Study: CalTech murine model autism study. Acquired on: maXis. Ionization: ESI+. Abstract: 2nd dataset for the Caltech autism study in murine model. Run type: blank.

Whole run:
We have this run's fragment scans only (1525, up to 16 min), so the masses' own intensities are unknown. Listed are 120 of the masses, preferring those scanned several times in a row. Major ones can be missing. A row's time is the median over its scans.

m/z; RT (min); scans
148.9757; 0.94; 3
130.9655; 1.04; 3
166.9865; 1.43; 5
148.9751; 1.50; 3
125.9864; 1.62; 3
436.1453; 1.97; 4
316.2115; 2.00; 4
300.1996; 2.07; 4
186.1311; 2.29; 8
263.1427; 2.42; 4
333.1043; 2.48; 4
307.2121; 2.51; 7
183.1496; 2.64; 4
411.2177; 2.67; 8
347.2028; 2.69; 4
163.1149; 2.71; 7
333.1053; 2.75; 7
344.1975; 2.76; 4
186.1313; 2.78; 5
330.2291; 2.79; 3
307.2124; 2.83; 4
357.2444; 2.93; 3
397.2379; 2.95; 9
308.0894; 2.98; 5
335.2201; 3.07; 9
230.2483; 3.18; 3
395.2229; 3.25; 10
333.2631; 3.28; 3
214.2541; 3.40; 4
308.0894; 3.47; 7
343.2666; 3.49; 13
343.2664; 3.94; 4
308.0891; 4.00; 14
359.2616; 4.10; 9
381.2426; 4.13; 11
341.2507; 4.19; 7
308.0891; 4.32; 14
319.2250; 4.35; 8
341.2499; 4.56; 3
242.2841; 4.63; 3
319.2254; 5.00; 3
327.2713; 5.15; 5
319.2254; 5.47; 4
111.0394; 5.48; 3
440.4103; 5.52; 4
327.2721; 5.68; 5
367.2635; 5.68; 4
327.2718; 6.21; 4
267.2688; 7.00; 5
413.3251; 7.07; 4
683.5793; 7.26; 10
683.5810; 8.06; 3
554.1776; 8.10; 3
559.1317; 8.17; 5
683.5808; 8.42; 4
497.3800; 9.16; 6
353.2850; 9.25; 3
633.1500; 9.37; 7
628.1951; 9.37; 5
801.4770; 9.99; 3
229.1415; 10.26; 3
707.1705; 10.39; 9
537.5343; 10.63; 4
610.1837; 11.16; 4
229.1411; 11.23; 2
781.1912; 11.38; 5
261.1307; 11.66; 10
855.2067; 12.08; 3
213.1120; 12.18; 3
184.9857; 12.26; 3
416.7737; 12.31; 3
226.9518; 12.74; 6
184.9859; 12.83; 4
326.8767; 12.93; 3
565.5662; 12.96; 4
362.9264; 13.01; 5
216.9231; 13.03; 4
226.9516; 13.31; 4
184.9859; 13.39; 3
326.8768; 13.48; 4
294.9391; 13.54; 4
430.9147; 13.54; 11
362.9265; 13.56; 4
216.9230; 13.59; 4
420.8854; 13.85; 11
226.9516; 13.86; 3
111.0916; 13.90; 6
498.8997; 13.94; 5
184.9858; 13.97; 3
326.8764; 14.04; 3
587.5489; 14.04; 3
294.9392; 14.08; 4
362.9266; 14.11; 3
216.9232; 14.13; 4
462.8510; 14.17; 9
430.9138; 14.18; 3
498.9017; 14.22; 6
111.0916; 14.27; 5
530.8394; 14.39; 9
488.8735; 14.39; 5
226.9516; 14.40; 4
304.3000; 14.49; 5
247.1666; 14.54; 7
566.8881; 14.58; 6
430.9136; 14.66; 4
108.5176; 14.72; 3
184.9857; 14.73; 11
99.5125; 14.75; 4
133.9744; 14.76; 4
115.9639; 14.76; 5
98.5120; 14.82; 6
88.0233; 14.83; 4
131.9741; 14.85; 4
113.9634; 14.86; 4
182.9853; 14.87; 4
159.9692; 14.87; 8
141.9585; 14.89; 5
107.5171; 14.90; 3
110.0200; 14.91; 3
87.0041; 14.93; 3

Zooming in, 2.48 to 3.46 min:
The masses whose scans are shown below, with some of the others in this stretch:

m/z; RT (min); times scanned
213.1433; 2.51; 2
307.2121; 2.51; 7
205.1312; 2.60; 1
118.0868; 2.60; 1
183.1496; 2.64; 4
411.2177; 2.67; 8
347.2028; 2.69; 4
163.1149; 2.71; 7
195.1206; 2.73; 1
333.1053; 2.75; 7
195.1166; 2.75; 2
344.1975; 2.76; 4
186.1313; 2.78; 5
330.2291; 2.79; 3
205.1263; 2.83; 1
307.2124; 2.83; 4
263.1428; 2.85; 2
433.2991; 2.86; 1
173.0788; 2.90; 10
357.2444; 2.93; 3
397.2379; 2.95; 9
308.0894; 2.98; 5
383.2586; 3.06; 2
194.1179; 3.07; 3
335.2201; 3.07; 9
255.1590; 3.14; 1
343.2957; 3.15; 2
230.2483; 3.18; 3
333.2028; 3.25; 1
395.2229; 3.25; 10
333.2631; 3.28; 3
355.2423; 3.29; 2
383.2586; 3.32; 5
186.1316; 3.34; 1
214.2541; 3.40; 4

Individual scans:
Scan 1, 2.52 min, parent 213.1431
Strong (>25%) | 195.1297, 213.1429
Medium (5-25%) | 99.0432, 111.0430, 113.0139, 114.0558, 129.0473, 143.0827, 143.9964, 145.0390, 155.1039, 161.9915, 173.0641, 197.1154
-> Unassigned.

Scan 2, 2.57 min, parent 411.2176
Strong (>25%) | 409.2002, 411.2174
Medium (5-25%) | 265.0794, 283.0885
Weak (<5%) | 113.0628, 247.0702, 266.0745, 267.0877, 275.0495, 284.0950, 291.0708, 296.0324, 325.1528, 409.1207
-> Tentative formulas, best first: C25H32ClN2O+, score 0.09.

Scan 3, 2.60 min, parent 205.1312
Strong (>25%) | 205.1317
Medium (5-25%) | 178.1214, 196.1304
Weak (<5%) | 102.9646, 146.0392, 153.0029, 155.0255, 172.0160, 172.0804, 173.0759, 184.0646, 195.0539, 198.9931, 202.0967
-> The ion is C10H18N2NaO+. This scan alone may not settle the call.

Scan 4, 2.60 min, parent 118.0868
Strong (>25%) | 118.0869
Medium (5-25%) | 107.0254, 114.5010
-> Tentative composition C5H12NO2+. This scan alone may not settle the call.

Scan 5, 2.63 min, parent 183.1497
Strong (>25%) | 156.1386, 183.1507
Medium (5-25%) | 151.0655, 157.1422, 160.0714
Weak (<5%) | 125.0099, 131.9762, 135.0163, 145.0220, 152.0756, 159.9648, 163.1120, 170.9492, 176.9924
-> Neutral losses: HCN to 156.1386. Tentative formulas, best first: C10H19N2O+, score 0.10.

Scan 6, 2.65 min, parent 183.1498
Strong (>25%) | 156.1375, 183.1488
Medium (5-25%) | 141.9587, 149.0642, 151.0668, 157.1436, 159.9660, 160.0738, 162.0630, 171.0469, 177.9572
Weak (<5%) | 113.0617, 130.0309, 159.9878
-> Likely formula C10H18N2O ([M+H]+, ion C10H19N2O+). This scan alone may not settle the call. (p = 0.90).
Fragment ions:
- 183.1488 precursor
- 156.1375 C9H18NO+

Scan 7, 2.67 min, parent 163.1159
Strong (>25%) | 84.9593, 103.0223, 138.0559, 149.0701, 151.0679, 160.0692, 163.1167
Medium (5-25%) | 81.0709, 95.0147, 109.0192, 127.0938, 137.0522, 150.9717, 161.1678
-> Neutral losses: 2 H2O to 127.0938.

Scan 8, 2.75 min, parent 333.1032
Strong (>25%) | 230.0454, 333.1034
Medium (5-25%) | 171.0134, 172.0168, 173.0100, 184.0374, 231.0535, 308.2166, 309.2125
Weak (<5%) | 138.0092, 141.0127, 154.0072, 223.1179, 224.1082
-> Unknown.

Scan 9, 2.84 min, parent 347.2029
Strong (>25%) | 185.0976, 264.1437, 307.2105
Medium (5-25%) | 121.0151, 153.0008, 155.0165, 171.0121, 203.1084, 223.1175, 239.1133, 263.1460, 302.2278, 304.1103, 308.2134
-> No annotation.

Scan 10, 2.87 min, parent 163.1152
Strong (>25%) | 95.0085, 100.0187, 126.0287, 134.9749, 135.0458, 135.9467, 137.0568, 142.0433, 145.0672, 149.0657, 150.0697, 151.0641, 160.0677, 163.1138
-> No annotation.

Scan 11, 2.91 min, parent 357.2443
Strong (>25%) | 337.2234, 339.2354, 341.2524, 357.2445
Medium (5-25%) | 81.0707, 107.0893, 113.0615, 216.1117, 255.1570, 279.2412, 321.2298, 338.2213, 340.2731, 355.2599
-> Neutral losses: H2O to 339.2354. Low-mass fragments fit 81.0707 C6H9+. Tentative formulas, best first: C20H37O3S+, score 0.14.

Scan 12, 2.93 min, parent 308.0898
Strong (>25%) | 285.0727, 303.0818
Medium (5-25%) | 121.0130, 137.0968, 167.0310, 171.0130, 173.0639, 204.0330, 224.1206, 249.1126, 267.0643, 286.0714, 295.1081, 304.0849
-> Low-mass fragments fit 137.0968 C9H13O+.

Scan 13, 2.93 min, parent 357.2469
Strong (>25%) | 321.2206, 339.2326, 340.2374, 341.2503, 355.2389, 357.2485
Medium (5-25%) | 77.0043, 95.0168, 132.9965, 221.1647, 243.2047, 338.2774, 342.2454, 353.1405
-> Not annotated.

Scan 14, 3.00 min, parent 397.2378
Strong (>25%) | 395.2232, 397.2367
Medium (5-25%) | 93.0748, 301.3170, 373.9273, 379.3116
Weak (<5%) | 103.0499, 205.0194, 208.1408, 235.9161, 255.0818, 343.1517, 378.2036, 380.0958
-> Tentative composition C25H33O4+. The call may need more than this one scan.

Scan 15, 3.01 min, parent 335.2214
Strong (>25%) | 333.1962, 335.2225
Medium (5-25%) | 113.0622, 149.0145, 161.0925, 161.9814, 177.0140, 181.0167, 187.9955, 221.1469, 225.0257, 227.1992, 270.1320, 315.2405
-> The ion is C20H31O4+. This scan alone may not settle the call. Much of the strong signal is not assigned to this ion.

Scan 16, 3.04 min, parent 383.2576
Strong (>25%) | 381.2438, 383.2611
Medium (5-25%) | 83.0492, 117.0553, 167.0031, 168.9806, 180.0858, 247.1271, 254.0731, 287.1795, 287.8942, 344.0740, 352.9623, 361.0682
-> Tentative formulas, best first: C25H35O3+, score 0.19.

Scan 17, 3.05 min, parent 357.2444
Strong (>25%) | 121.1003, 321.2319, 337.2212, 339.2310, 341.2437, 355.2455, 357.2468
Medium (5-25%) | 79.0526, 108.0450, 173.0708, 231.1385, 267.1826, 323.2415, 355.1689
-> Low-mass fragments fit 108.0450 C6H6NO+.

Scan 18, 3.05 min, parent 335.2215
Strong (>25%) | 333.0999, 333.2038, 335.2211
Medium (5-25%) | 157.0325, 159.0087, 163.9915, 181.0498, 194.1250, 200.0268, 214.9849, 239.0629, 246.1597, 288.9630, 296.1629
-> Tentative composition C20H31O4+.

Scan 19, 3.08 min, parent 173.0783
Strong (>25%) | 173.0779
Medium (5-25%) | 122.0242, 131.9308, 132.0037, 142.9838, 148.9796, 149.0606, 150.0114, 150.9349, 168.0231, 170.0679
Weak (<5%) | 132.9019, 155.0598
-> Tentative composition C6H14NaO4+. The call may need more than this one scan.

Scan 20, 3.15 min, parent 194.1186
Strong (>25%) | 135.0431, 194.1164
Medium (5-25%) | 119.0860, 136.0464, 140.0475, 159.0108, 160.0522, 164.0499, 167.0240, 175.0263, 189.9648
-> The ion is C11H16NO2+. This scan alone may not settle the call.

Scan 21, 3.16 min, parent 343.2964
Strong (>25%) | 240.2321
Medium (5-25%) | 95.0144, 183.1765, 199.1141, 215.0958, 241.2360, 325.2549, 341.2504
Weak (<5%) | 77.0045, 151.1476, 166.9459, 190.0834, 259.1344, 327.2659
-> Tentative composition C19H39N2O3+. (p = 0.90). Class: Carboxylic acids and derivatives.
Fragment ions:
- 327.2659 C18H35N2O3+
- 240.2321 C15H30NO+
- 151.1476 C11H19+

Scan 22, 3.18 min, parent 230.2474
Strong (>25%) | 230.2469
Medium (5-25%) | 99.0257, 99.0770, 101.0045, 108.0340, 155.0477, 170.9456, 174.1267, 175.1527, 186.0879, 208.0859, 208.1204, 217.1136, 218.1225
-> Tentative composition C14H32NO+.

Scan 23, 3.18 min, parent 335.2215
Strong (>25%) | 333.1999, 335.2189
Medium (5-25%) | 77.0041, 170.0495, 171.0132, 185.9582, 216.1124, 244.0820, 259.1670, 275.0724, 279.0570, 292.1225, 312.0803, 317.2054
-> The ion is C20H31O4+. This scan alone may not settle the call. Much of the strong signal is not assigned to this ion.

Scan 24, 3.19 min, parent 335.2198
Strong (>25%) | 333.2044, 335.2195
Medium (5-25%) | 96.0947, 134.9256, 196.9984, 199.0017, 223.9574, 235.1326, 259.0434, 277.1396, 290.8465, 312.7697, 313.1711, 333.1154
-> Tentative composition C20H31O4+. This scan alone may not settle the call.

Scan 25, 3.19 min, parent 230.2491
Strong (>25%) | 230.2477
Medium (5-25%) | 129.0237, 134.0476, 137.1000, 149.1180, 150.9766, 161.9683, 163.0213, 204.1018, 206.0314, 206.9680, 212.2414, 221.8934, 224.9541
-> Tentative composition C14H32NO+. This scan alone may not settle the call.

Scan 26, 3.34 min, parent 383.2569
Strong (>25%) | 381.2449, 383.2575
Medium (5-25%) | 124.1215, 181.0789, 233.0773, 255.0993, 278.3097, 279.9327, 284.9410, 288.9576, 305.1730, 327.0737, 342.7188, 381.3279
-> Tentative composition C23H36NaO3+. This ion alone may not settle the call.

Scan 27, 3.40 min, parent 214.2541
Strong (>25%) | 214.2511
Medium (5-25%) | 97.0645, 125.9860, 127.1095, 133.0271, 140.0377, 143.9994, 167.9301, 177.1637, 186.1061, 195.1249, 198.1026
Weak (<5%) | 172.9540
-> Tentative composition C14H32N+. This scan alone may not settle the call.

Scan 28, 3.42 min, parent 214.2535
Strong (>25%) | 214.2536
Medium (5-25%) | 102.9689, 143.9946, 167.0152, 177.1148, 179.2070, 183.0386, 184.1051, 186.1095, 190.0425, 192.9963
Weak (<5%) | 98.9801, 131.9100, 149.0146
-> Tentative composition C14H32N+. This scan alone may not settle the call.

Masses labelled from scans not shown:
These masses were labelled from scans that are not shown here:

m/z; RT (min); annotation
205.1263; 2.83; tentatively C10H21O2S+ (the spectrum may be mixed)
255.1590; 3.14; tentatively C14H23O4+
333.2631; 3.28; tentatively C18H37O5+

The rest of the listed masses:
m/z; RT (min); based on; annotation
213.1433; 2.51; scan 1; not assigned
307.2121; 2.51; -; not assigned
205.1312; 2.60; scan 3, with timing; probably [M+Na]+ of the molecule that gives 183.1496 (C10H18N2O)
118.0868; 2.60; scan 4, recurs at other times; tentatively C5H12NO2+ (perhaps background, or a peak's tail)
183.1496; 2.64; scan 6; probably C10H18N2O [M+H]+
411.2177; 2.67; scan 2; not assigned
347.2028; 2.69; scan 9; not assigned
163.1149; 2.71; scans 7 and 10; not assigned
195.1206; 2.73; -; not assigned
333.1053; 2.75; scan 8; not assigned
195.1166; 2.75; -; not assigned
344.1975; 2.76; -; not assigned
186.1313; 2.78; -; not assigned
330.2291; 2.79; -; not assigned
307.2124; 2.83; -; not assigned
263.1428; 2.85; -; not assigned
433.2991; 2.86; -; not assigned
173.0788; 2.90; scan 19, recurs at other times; tentatively C6H14NaO4+ (perhaps background, or a peak's tail)
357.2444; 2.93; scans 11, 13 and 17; not assigned
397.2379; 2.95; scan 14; tentatively C25H33O4+
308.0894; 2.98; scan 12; not assigned
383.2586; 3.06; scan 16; not assigned
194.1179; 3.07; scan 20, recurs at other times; probably C11H16NO2+ (perhaps background, or a peak's tail)
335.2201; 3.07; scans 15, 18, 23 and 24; probably C20H31O4+ (the spectrum may be mixed)
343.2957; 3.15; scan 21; tentatively C19H39N2O3+
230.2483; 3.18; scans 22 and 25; tentatively C14H32NO+
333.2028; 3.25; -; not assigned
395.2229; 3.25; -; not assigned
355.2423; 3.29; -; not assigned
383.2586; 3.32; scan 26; tentatively C23H36NaO3+
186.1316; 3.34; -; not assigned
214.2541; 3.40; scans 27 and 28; tentatively C14H32N+

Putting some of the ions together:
- At 2.64 min, 2 masses probably come from one molecule, C10H18N2O: 183.1496 [M+H]+ and 205.1312 [M+Na]+.